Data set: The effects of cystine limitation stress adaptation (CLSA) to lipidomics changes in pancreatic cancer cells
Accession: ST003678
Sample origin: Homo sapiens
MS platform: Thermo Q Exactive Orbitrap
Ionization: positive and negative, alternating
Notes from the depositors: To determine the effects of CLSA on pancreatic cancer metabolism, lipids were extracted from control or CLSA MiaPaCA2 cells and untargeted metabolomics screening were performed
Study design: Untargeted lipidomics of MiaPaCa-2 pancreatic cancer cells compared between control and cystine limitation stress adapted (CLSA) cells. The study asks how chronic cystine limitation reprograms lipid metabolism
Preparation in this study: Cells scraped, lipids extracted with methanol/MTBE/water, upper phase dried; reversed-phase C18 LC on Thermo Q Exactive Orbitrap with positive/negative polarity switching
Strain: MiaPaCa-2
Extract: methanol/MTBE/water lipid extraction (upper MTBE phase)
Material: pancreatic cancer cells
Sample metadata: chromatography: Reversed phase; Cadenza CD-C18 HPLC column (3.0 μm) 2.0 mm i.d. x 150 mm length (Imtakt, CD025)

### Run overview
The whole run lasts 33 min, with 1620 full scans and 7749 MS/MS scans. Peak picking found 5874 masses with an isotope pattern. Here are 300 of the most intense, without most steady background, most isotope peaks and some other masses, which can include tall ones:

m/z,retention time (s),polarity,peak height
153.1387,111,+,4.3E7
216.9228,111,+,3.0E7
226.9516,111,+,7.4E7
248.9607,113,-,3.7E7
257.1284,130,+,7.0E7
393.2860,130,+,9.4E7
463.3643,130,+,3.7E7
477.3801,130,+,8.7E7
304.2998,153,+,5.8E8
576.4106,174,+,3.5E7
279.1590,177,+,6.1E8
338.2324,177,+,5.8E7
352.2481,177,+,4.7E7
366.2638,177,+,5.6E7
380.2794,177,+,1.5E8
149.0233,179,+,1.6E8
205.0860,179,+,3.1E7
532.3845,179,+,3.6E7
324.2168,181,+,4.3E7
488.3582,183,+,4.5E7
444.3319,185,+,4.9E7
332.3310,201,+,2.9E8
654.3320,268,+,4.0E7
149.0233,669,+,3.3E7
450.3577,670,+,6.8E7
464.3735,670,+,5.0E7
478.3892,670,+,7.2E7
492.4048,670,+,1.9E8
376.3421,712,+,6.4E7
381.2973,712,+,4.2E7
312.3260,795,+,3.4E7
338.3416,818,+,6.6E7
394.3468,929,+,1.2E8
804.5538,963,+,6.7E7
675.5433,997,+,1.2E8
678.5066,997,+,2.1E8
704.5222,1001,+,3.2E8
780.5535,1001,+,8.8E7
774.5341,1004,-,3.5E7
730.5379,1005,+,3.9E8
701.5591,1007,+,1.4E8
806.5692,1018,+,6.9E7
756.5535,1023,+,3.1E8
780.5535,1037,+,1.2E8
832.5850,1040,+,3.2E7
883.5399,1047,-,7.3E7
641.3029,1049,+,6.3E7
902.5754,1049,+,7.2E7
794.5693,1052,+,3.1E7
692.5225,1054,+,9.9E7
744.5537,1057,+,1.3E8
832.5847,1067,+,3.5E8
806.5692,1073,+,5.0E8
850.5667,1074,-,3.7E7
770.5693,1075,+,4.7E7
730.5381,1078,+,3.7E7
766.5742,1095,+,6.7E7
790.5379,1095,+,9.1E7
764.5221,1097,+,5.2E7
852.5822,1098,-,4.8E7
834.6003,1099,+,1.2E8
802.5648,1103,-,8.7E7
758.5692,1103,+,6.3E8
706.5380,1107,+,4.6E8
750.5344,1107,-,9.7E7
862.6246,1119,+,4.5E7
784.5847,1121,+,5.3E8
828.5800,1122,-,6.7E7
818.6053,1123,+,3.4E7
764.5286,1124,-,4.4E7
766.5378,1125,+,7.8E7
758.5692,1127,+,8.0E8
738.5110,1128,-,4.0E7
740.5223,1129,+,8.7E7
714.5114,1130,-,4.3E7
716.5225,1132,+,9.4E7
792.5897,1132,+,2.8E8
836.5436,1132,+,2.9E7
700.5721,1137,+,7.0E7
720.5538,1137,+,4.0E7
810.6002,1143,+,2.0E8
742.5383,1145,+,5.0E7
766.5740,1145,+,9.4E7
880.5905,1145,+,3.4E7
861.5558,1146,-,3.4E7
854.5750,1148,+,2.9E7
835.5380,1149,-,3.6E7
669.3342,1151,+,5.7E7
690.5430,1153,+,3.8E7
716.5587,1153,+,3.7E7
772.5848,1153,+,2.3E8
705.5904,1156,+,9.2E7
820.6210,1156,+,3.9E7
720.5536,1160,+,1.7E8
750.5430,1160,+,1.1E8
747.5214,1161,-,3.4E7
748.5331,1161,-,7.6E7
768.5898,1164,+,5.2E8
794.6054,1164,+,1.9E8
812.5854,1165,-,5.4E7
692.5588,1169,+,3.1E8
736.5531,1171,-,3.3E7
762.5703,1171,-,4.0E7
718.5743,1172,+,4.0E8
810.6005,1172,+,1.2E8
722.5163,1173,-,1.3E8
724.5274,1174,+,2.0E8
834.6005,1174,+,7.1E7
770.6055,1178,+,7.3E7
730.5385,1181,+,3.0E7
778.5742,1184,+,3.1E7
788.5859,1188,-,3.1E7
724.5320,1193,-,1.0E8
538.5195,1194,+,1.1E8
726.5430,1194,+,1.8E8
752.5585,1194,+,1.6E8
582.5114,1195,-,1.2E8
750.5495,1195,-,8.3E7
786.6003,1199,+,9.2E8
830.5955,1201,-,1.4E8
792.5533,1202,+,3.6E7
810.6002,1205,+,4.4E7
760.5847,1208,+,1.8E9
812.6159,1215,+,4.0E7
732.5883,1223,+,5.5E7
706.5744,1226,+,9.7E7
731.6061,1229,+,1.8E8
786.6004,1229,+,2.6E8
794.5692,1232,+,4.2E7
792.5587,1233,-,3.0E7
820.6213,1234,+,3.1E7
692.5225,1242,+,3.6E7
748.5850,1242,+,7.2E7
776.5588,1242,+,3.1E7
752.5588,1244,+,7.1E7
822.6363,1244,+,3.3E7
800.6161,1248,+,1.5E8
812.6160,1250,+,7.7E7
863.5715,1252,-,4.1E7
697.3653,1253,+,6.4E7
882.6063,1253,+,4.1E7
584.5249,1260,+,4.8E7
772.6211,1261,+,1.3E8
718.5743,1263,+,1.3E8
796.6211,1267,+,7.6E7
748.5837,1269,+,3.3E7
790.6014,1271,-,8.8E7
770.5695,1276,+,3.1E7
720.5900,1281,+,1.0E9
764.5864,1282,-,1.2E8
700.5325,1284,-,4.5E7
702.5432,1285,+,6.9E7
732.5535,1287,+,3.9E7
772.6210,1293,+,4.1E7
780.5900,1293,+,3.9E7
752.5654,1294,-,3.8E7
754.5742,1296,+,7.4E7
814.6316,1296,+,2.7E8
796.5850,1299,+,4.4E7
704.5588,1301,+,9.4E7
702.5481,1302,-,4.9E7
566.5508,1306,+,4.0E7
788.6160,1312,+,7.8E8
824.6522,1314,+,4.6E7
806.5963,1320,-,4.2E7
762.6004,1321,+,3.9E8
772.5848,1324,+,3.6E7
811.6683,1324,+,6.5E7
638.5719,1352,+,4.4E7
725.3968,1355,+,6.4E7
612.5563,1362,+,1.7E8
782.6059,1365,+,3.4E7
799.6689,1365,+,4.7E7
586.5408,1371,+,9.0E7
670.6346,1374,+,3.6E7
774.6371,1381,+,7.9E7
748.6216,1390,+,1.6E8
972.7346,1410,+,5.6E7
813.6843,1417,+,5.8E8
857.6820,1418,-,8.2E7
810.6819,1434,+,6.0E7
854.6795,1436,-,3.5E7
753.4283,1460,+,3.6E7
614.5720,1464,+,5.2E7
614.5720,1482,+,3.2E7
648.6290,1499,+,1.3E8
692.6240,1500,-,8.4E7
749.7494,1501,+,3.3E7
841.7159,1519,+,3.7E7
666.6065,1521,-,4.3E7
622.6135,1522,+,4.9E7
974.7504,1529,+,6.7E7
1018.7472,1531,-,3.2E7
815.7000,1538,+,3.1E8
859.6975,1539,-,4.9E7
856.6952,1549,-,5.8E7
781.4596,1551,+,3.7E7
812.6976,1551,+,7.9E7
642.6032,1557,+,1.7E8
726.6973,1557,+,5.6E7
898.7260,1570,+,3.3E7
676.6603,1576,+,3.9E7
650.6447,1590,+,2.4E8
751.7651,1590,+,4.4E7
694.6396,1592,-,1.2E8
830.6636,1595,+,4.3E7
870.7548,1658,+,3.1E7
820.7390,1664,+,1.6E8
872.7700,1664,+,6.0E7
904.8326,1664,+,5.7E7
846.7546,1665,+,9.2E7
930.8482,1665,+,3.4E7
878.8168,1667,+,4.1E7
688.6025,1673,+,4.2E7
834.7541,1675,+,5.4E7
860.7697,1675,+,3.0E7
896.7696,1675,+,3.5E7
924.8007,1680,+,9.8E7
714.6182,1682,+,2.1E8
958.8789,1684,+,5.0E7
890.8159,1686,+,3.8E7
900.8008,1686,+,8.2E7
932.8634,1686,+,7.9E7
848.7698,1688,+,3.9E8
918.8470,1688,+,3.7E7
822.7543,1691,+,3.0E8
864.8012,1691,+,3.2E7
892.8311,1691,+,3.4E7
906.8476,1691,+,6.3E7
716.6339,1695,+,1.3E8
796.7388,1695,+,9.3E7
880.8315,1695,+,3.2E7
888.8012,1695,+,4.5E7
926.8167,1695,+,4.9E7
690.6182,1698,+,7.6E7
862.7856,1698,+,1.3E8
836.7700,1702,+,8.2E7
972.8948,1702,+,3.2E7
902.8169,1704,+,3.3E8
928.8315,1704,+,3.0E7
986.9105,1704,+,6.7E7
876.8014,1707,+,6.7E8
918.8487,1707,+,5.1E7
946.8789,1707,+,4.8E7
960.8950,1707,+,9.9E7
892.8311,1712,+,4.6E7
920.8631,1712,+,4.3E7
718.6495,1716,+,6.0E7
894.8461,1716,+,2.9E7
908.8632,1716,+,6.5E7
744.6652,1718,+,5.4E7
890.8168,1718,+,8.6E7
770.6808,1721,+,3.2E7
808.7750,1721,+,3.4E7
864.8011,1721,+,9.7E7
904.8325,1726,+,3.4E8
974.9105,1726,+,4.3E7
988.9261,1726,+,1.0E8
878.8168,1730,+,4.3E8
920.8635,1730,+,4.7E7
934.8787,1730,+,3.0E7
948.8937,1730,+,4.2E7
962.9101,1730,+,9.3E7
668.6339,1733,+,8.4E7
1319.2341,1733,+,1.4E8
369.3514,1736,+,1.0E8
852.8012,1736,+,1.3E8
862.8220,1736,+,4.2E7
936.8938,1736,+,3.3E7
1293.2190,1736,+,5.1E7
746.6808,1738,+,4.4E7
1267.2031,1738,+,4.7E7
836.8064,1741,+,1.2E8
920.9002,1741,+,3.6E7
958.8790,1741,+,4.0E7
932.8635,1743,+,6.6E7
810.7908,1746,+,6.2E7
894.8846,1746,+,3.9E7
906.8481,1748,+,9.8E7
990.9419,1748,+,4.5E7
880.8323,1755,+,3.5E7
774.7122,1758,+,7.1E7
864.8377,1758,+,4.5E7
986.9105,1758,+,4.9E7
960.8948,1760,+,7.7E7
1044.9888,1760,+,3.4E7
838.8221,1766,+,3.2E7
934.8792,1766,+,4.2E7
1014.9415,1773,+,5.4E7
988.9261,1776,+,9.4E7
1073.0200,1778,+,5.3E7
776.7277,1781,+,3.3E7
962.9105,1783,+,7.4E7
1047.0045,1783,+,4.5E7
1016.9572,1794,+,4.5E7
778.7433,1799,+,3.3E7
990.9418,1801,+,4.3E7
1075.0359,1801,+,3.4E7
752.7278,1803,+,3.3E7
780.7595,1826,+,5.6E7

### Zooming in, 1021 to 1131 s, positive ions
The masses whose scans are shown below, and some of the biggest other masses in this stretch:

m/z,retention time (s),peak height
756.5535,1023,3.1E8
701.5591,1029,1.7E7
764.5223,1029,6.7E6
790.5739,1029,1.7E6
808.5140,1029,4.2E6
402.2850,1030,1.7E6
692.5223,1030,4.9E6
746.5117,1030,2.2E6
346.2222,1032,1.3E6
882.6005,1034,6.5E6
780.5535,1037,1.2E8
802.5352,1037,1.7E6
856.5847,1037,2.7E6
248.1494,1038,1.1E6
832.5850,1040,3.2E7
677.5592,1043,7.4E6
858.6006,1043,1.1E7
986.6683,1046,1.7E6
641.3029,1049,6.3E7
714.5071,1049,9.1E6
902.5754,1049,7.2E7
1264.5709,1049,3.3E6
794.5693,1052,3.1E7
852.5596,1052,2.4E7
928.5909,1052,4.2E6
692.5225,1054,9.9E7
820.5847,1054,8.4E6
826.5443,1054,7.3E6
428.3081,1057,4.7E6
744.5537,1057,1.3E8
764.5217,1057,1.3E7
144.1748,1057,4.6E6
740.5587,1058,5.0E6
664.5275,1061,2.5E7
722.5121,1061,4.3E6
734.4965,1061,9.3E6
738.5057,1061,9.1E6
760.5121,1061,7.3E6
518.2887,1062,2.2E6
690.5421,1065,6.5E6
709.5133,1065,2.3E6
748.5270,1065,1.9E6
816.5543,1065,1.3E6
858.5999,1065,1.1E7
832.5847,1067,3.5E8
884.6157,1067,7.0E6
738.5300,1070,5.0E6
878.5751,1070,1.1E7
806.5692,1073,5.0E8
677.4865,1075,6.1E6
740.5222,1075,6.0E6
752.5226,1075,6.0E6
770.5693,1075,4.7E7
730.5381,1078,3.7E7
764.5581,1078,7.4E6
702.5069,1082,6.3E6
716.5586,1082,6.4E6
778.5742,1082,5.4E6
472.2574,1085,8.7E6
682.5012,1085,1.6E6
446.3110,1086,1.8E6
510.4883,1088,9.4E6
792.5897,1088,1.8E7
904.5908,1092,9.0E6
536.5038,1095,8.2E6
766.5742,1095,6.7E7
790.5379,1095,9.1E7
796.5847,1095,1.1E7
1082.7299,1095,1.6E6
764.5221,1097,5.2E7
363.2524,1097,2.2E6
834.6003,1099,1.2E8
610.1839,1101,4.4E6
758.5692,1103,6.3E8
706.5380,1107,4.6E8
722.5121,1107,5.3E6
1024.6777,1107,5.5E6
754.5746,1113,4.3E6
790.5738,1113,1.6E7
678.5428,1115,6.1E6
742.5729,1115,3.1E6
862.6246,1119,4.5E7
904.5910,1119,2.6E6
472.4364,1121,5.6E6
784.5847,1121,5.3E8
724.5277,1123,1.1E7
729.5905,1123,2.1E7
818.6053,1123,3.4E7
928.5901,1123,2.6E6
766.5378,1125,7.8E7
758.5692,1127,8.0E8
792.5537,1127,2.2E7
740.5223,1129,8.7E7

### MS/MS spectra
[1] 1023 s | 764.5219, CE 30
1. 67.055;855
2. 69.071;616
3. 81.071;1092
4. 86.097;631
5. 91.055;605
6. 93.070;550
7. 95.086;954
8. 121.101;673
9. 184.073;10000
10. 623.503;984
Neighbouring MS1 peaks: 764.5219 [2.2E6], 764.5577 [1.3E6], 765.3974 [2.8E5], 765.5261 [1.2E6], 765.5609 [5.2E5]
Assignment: Tentative composition C43H75NO8P+. This spectrum alone may not be enough to confirm it.
Peak formulas, by exact mass: 67.055 = C5H7+; 69.071 = C5H9+; 81.071 = C6H9+; 86.097 = C5H12N+; 91.055 = C7H7+; 93.070 = C7H9+; 95.086 = C7H11+; 121.101 = C9H13+; 184.073 = C5H15NO4P+; 623.503 = C41H67O4+ loss of C2H8NO4P

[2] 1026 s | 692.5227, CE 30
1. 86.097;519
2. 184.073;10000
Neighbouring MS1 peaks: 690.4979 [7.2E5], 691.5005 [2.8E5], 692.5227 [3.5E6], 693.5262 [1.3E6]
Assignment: Level 3: PC 29:0 | C37H74NO8P | [M+H]+.
Peak formulas, by exact mass: 86.097 = C5H12N+; 184.073 = C5H15NO4P+

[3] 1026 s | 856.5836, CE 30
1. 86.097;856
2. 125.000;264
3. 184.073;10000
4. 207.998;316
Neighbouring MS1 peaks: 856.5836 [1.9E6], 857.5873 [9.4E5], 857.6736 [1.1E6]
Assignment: Fragments are those of a phosphatidylcholine. Mass fits PC 42:9, C50H82NO8P, as [M+H]+.
Peak formulas, by exact mass: 86.097 = C5H12N+; 184.073 = C5H15NO4P+

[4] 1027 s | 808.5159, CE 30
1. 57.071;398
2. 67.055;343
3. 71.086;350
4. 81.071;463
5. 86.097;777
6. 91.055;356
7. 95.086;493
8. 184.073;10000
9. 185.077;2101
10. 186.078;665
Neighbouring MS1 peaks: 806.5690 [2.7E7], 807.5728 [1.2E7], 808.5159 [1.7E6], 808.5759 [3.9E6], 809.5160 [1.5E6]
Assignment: Probably PS 38:6, C44H74NO10P, as [M+H]+. The spectrum may be mixed.
Peak formulas, by exact mass: 81.071 = C6H9+; 86.097 = C5H12N+; 95.086 = C7H11+; 184.073 = C5H15NO4P+

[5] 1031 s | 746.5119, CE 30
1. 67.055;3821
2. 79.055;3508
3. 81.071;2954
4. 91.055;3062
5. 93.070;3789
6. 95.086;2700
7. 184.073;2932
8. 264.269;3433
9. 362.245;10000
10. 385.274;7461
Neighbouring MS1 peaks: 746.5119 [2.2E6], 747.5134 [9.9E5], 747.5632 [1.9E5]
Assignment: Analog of PE O-40:8; mass difference -28.0313, -C2H4. 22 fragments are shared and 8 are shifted. That gives C43H72NO7P ([M+H]+). Suggests C2H4 fewer (chain two carbons shorter). The link is tentative.
Peak formulas, by exact mass: 67.055 = C5H7+; 79.055 = C6H7+; 81.071 = C6H9+; 91.055 = C7H7+; 93.070 = C7H9+; 95.086 = C7H11+; 184.073 = C5H15NO4P+; 264.269 = C18H34N+; 362.245 = C18H37NO4P+; 385.274 = C25H37O3+

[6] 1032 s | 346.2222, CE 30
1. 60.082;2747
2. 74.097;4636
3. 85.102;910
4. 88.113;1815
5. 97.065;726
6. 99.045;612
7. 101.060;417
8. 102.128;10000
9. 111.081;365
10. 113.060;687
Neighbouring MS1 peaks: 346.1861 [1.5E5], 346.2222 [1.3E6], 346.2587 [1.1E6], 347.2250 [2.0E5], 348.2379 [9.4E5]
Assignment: Tentative composition C17H32NO6+.
Peak formulas, by exact mass: 85.102 = C6H13+; 97.065 = C6H9O+; 99.045 = C5H7O2+; 101.060 = C5H9O2+; 113.060 = C6H9O2+

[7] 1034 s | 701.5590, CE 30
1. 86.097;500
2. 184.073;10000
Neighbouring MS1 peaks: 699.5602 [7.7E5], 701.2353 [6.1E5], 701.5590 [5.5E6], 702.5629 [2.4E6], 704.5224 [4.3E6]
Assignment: SM 34:2;O2, C39H77N2O6P, [M+H]+; sphingomyelin by its class-specific fragments.
Peak formulas, by exact mass: 86.097 = C5H12N+; 184.073 = C5H15NO4P+

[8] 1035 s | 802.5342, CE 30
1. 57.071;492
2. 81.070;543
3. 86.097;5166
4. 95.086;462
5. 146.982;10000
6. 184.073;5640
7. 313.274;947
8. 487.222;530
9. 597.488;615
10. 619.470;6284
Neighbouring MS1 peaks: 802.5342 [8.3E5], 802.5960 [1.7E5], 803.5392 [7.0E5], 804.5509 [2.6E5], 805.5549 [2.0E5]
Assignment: [M+Na]+ of PC 36:5, C44H78NO8P.
Peak formulas, by exact mass: 57.071 = C4H9+; 81.070 = C6H9+; 86.097 = C5H12N+; 95.086 = C7H11+; 146.982 = C2H5NaO4P+; 313.274 = C19H37O3+; 487.222 = C25H37NaO6P+

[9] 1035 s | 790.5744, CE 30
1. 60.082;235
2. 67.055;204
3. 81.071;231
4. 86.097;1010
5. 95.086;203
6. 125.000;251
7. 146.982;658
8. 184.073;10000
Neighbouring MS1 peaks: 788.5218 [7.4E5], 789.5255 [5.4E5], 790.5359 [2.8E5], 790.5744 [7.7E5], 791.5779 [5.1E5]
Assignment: [M+H]+ of PC O-38:7, C46H80NO7P.
Peak formulas, by exact mass: 86.097 = C5H12N+; 184.073 = C5H15NO4P+

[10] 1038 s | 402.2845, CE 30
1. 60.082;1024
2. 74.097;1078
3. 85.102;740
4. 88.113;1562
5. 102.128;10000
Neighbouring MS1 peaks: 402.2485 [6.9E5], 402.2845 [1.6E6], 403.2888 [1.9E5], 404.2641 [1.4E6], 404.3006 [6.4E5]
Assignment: Tentative composition C21H40NO6+.
Peak formulas, by exact mass: 60.082 = C3H10N+; 74.097 = C4H12N+; 85.102 = C6H13+; 88.113 = C5H14N+; 102.128 = C6H16N+

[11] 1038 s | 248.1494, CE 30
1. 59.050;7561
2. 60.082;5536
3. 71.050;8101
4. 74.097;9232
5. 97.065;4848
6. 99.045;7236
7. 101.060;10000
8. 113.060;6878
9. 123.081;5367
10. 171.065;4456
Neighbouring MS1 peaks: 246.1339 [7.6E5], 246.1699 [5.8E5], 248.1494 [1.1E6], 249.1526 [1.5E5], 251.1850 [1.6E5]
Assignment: Tentative composition C11H22NO5+.
Peak formulas, by exact mass: 59.050 = C3H7O+ loss of C8H15NO4; 71.050 = C4H7O+ loss of C7H15NO4; 97.065 = C6H9O+ loss of C5H13NO4; 99.045 = C5H7O2+ loss of C6H15NO3; 101.060 = C5H9O2+ loss of C6H13NO3; 113.060 = C6H9O2+ loss of C5H13NO3; 123.081 = C8H11O+; 171.065 = C8H11O4+

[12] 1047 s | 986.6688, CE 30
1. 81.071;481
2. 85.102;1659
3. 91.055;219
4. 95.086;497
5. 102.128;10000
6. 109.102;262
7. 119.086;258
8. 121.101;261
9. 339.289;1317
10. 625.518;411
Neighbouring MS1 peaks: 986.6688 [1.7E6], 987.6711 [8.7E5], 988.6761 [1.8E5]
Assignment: Small ions: 102.128 C6H16N+, 85.102 C6H13+.

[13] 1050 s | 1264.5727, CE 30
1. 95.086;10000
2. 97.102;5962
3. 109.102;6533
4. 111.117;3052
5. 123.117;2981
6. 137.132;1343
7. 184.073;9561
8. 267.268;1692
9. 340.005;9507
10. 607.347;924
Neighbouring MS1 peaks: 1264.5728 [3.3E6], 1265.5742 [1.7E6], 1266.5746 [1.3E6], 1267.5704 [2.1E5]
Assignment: Small ions: 137.132 C10H17+, 123.117 C9H15+, 111.117 C8H15+, 109.102 C8H13+, 97.102 C7H13+, 95.086 C7H11+.

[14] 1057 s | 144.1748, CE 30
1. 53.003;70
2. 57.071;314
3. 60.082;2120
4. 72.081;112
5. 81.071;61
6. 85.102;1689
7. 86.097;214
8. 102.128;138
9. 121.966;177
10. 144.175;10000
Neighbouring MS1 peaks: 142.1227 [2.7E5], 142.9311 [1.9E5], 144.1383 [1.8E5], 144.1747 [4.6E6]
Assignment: Tentative composition C9H22N+. This spectrum alone may not be enough to confirm it.
Peak formulas, by exact mass: 57.071 = C4H9+ loss of C5H13N; 60.082 = C3H10N+ loss of C6H12; 72.081 = C4H10N+ loss of C5H12; 85.102 = C6H13+ loss of C3H9N; 86.097 = C5H12N+ loss of C4H10; 102.128 = C6H16N+ loss of C3H6; 144.175 = C9H22N+ precursor

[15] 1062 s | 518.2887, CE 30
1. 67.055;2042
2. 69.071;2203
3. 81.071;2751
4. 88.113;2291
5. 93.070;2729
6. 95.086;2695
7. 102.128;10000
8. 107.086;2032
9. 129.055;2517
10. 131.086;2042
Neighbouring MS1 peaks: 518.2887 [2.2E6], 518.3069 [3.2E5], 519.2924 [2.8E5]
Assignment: Small ions: 131.086 C10H11+, 129.055 C6H9O3+, 107.086 C8H11+, 102.128 C6H16N+, 95.086 C7H11+, 93.070 C7H9+, 88.113 C5H14N+, 81.071 C6H9+, 69.071 C5H9+, 67.055 C5H7+. Formula candidates: C25H45NO8P+ 0.27.

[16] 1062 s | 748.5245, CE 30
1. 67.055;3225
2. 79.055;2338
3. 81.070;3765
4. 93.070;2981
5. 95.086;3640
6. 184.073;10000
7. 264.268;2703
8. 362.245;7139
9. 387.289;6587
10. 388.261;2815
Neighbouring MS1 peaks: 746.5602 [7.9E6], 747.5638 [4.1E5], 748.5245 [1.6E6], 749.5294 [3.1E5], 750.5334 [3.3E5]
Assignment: Precursor ion composition C43H75NO7P+; no structure assigned.
Peak formulas, by exact mass: 67.055 = C5H7+; 79.055 = C6H7+; 81.070 = C6H9+; 93.070 = C7H9+; 95.086 = C7H11+; 184.073 = C5H15NO4P+; 264.268 = C18H34N+; 362.245 = C18H37NO4P+; 387.289 = C25H39O3+; 388.261 = C20H39NO4P+

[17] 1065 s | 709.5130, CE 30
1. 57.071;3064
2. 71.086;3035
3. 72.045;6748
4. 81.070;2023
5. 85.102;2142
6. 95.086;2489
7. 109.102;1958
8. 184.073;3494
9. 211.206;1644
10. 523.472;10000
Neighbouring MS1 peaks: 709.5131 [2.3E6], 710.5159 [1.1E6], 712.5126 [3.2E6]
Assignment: Small ions: 109.102 C8H13+, 95.086 C7H11+, 85.102 C6H13+, 81.070 C6H9+, 72.045 C3H6NO+, 71.086 C5H11+. Formula candidates: C36H74N2O9P+ 0.25.

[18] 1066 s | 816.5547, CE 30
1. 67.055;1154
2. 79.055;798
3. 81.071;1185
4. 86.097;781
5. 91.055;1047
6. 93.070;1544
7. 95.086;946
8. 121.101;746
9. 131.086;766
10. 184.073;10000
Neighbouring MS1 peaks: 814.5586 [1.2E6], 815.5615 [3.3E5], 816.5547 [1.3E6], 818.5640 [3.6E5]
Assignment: Tentative composition C45H80NNaO8P+. Another ion of the same compound would help confirm this.
Peak formulas, by exact mass: 67.055 = C5H7+; 79.055 = C6H7+; 81.071 = C6H9+; 86.097 = C5H12N+; 91.055 = C7H7+; 93.070 = C7H9+; 95.086 = C7H11+; 121.101 = C9H13+; 131.086 = C10H11+

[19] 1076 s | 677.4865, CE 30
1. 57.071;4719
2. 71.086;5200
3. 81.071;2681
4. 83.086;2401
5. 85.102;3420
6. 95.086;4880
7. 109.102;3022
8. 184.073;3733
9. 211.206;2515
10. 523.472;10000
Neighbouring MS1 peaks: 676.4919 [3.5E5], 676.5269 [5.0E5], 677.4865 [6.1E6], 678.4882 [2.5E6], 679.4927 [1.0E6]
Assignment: A weak lead: PE 30:2, C35H66NO8P, [M+NH4]+.
Peak formulas, by exact mass: 57.071 = C4H9+; 71.086 = C5H11+; 81.071 = C6H9+; 83.086 = C6H11+; 85.102 = C6H13+; 95.086 = C7H11+; 109.102 = C8H13+; 184.073 = C5H15NO4P+; 211.206 = C14H27O+; 523.472 = C33H63O4+ loss of C2H7N2O4P

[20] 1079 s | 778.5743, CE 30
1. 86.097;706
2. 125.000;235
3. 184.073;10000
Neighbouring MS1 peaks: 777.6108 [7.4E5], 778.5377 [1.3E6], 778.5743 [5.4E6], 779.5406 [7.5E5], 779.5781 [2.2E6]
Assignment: Tentative composition C45H81NO7P+.
Peak formulas, by exact mass: 86.097 = C5H12N+; 184.073 = C5H15NO4P+

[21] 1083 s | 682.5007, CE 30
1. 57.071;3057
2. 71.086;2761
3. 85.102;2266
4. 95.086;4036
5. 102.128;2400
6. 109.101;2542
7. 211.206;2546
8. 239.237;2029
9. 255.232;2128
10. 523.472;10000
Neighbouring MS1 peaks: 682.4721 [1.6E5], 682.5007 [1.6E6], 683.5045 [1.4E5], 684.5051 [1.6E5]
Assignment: Small ions: 109.101 C8H13+, 102.128 C6H16N+, 95.086 C7H11+, 85.102 C6H13+, 71.086 C5H11+.

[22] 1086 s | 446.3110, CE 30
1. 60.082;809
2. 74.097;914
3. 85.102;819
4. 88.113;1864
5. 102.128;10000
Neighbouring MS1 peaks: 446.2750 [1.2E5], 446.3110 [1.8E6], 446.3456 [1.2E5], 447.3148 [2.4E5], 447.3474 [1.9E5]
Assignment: Formula candidates: C23H44NO7+ 0.88. If C23H44NO7+: assigned ions: 102.128 C6H16N+, 88.113 C5H14N+, 85.102 C6H13+, 74.097 C4H12N+, 60.082 C3H10N+.

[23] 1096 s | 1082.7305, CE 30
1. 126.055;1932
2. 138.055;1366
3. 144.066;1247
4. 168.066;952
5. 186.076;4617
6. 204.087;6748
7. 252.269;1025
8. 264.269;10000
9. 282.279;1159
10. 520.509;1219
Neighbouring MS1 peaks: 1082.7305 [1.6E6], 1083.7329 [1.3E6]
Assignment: Tentatively CCCCCCCCCCCCCC=CC(O)C(COC1OC(CO)C(OC2OC(CO)C(O)C(OC3OC(CO)C(O)C(O)C3NC(C)=O)C2O)C(O)C1O)NC(=O)CCCCCCCCCCCCCCC or a related isomer (C54H100N2O18, [M+NH4]+). Likely class: Sphingolipids.
Peak formulas, by exact mass: 126.055 = C6H8NO2+; 138.055 = C7H8NO2+; 144.066 = C6H10NO3+; 168.066 = C8H10NO3+; 186.076 = C8H12NO4+; 204.087 = C8H14NO5+; 252.269 = C17H34N+; 264.269 = C18H34N+; 282.279 = C18H36NO+

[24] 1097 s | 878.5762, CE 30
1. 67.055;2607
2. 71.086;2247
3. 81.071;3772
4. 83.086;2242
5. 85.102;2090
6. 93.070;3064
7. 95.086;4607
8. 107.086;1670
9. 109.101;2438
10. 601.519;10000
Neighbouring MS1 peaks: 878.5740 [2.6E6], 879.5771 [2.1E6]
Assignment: [M+NH4]+ of PI 36:3, C45H81O13P (rule-based lipid annotation). Sum composition; the individual chains are not resolved.
Peak formulas, by exact mass: 67.055 = C5H7+; 71.086 = C5H11+; 81.071 = C6H9+; 83.086 = C6H11+; 85.102 = C6H13+; 93.070 = C7H9+; 95.086 = C7H11+; 107.086 = C8H11+; 109.101 = C8H13+; 601.519 = C39H69O4+

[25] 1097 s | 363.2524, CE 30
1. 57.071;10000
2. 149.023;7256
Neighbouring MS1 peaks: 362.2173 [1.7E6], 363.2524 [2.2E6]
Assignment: Tentatively Diheptyl phthalate, CCCCCCCOC(=O)c1ccccc1C(=O)OCCCCCCC or a related isomer (C22H34O4, [M+H]+).
Peak formulas, by exact mass: 57.071 = C4H9+; 149.023 = C8H5O3+

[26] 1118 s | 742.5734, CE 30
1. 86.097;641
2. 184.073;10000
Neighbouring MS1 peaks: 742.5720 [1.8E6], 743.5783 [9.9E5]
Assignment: Lipid: PC O-34:3 (C42H80NO7P, [M+H]+).
Peak formulas, by exact mass: 86.097 = C5H12N+; 184.073 = C5H15NO4P+

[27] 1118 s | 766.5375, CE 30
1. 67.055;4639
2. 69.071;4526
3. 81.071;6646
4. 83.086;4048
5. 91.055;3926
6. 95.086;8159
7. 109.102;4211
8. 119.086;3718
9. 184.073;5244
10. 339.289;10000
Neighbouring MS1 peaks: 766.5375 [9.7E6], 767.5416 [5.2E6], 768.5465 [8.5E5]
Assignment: The ion is C43H77NO8P+. Likely class: Glycerophospholipids.
Peak formulas, by exact mass: 67.055 = C5H7+; 69.071 = C5H9+; 81.071 = C6H9+; 83.086 = C6H11+; 91.055 = C7H7+; 95.086 = C7H11+; 109.102 = C8H13+; 119.086 = C9H11+; 184.073 = C5H15NO4P+; 339.289 = C21H39O3+

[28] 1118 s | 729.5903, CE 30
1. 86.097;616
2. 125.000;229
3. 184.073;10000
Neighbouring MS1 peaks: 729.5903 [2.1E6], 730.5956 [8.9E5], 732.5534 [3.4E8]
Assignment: SM 36:2;O2, C41H81N2O6P, [M+H]+; sphingomyelin by its class-specific fragments.
Peak formulas, by exact mass: 86.097 = C5H12N+; 184.073 = C5H15NO4P+

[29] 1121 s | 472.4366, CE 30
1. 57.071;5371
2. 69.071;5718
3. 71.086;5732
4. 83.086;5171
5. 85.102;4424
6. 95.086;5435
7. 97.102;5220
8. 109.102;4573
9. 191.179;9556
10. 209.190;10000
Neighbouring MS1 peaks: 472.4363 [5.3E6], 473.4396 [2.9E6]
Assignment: Tentative composition C28H58NO4+. Likely class: Fatty Acyls.
Peak formulas, by exact mass: 57.071 = C4H9+; 69.071 = C5H9+; 71.086 = C5H11+; 83.086 = C6H11+; 85.102 = C6H13+; 95.086 = C7H11+; 97.102 = C7H13+; 109.102 = C8H13+; 191.179 = C14H23+; 209.190 = C14H25O+
Structure candidates for C28H54O4 [M+NH4]+, most likely first: 0.07 8-tetradecanoyloxytetradecanoic acid, CCCCCCCCCCCCCC(=O)OC(CCCCCC)CCCCCCC(=O)O; 0.06 7-tetradecanoyloxytetradecanoic acid, CCCCCCCCCCCCCC(=O)OC(CCCCCCC)CCCCCC(=O)O; 0.05 9-tetradecanoyloxytetradecanoic acid, CCCCCCCCCCCCCC(=O)OC(CCCCC)CCCCCCCC(=O)O; 0.05 3-tetradecanoyloxytetradecanoic acid, CCCCCCCCCCCCCC(=O)OC(CCCCCCCCCCC)CC(=O)O; 0.04 10-tetradecanoyloxytetradecanoic acid, CCCCCCCCCCCCCC(=O)OC(CCCC)CCCCCCCCC(=O)O; 0.73 something else

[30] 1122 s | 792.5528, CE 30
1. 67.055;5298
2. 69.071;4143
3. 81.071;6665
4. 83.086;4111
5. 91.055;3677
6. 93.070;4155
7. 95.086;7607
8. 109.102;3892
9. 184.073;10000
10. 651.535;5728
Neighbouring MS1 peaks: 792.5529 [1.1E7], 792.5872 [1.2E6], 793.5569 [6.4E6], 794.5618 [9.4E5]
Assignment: The ion is C45H79NO8P+.
Peak formulas, by exact mass: 67.055 = C5H7+; 69.071 = C5H9+; 81.071 = C6H9+; 83.086 = C6H11+; 91.055 = C7H7+; 93.070 = C7H9+; 95.086 = C7H11+; 109.102 = C8H13+; 184.073 = C5H15NO4P+; 651.535 = C43H71O4+ loss of C2H8NO4P

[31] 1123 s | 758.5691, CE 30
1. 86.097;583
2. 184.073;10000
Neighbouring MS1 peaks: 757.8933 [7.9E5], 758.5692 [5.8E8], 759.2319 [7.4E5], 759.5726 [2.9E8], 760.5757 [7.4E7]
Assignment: phosphatidylcholine; PC 34:2; C42H80NO8P; [M+H]+.
Peak formulas, by exact mass: 86.097 = C5H12N+; 184.073 = C5H15NO4P+

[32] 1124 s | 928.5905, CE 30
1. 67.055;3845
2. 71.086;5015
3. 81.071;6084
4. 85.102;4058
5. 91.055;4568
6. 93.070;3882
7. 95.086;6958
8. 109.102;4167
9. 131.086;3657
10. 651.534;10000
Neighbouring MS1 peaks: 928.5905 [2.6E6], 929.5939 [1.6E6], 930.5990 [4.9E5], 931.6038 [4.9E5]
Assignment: PI 40:6, C49H83O13P, [M+NH4]+; phosphatidylinositol by its class-specific fragments.
Peak formulas, by exact mass: 67.055 = C5H7+; 71.086 = C5H11+; 81.071 = C6H9+; 85.102 = C6H13+; 91.055 = C7H7+; 93.070 = C7H9+; 95.086 = C7H11+; 109.102 = C8H13+; 131.086 = C10H11+

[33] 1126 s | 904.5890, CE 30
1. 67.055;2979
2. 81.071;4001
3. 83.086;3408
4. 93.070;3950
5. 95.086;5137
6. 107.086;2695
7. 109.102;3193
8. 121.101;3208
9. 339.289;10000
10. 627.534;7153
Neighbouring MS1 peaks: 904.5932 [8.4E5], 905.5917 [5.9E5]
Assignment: Lipid: PI 38:4 (C47H83O13P, [M+NH4]+). Sum composition; the individual chains are not resolved.
Peak formulas, by exact mass: 67.055 = C5H7+; 81.071 = C6H9+; 83.086 = C6H11+; 93.070 = C7H9+; 95.086 = C7H11+; 107.086 = C8H11+; 109.102 = C8H13+; 121.101 = C9H13+; 339.289 = C21H39O3+; 627.534 = C41H71O4+

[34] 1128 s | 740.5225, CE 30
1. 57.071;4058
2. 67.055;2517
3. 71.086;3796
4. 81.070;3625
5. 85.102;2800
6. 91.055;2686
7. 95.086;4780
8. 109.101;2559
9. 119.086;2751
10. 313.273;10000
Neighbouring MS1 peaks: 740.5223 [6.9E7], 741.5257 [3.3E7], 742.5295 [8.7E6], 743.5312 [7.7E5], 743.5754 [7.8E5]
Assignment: The ion is C41H75NO8P+.
Peak formulas, by exact mass: 57.071 = C4H9+; 67.055 = C5H7+; 71.086 = C5H11+; 81.070 = C6H9+; 85.102 = C6H13+; 91.055 = C7H7+; 95.086 = C7H11+; 109.101 = C8H13+; 119.086 = C9H11+; 313.273 = C19H37O3+

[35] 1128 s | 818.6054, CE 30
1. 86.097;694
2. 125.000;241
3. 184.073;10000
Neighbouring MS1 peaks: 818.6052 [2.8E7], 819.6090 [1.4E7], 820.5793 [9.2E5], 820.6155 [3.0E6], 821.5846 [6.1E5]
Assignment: Level 3: PC O-40:7 | C48H84NO7P | [M+H]+. Sum composition; the individual chains are not resolved.
Peak formulas, by exact mass: 86.097 = C5H12N+; 184.073 = C5H15NO4P+

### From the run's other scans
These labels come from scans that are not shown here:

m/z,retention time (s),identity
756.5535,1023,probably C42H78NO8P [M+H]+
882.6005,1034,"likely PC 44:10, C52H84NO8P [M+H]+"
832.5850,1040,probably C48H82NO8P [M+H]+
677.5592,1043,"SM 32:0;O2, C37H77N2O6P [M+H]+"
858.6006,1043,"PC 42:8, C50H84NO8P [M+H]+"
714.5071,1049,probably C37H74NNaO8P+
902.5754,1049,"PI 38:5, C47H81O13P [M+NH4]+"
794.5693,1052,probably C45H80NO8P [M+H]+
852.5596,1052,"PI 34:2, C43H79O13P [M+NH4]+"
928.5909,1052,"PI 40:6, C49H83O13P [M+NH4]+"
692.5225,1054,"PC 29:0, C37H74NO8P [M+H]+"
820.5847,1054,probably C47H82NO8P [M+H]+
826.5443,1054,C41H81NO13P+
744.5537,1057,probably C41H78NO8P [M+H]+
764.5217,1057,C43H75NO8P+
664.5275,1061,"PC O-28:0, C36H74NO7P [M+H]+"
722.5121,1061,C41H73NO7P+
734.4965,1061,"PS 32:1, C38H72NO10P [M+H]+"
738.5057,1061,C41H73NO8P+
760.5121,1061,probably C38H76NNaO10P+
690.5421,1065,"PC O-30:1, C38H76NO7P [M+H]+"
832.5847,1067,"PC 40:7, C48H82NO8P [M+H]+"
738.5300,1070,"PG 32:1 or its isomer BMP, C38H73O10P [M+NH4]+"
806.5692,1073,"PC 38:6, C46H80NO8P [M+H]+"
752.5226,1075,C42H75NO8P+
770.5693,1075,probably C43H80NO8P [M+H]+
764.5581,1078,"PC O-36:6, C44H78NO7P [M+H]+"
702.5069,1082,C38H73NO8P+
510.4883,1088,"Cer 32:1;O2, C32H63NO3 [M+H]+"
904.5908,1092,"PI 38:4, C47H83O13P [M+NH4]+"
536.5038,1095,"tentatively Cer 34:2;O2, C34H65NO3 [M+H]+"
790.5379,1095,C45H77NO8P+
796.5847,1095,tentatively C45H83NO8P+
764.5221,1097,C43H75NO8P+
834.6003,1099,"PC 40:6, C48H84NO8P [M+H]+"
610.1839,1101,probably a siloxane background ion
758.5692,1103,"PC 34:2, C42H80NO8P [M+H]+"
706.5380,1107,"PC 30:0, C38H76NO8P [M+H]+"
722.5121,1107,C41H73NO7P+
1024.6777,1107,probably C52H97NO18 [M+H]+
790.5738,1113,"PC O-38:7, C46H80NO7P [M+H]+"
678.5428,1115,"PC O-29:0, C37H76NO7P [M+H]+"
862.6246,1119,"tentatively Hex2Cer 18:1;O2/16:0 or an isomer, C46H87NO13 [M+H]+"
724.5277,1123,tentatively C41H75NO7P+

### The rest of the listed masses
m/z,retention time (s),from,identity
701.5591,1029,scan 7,"SM 34:2;O2, C39H77N2O6P [M+H]+"
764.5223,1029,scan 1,tentatively C43H75NO8P+
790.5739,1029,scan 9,"PC O-38:7, C46H80NO7P [M+H]+"
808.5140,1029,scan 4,"likely PS 38:6, C44H74NO10P [M+H]+ (the spectrum may be mixed)"
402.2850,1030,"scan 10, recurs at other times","tentatively C21H40NO6+ (perhaps background, or a peak's tail)"
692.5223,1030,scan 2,"PC 29:0, C37H74NO8P [M+H]+"
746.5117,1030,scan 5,probably C43H72NO7P [M+H]+
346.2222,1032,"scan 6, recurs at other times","tentatively C17H32NO6+ (perhaps background, or a peak's tail)"
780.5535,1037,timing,probably [M+H]+ of the molecule that gives 802.5352 (PC 36:5)
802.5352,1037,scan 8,"PC 36:5, C44H78NO8P [M+Na]+"
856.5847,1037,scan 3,"PC 42:9, C50H82NO8P [M+H]+"
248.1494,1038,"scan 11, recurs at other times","tentatively C11H22NO5+ (perhaps background, or a peak's tail)"
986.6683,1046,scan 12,not assigned
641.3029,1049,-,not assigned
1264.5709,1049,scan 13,not assigned
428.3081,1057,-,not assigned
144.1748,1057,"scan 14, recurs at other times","tentatively C9H22N+ (perhaps background, or a peak's tail)"
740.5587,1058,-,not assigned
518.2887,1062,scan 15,not assigned
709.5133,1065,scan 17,not assigned
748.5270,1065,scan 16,C43H75NO7P+
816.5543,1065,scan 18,tentatively C45H80NNaO8P+
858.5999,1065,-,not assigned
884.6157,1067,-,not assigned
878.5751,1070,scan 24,"PI 36:3, C45H81O13P [M+NH4]+"
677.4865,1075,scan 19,"tentatively PE 30:2, C35H66NO8P [M+NH4]+"
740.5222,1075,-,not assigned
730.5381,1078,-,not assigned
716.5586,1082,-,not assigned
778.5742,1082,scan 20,tentatively C45H81NO7P+
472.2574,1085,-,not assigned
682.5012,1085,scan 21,not assigned
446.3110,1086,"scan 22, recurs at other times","not assigned (perhaps background, or a peak's tail)"
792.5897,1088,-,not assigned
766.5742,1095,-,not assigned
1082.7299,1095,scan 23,"tentatively CCCCCCCCCCCCCC=CC(O)C(COC1OC(CO)C(OC2OC(CO)C(O)C(OC3OC(CO)C(O)C(O)C3NC(C)=O)C2O)C(O)C1O)NC(=O)CCCCCCCCCCCCCCC or an isomer, C54H100N2O18 [M+NH4]+"
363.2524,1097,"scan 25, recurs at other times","tentatively Diheptyl phthalate or an isomer, C22H34O4 [M+H]+, usually a lab contaminant (perhaps background, or a peak's tail)"
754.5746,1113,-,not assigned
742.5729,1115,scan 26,"PC O-34:3, C42H80NO7P [M+H]+"
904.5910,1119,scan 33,"PI 38:4, C47H83O13P [M+NH4]+"
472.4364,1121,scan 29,tentatively C28H58NO4+
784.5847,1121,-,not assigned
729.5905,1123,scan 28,"SM 36:2;O2, C41H81N2O6P [M+H]+"
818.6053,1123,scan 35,"PC O-40:7, C48H84NO7P [M+H]+"
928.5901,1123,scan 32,"PI 40:6, C49H83O13P [M+NH4]+"
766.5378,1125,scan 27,C43H77NO8P+
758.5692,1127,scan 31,"PC 34:2, C42H80NO8P [M+H]+"
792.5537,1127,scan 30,C45H79NO8P+
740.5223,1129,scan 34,C41H75NO8P+

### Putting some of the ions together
- At 1037 s, 2 masses probably come from one molecule, PC 36:5 (C44H78NO8P): 802.5352 [M+Na]+ and 780.5535 [M+H]+.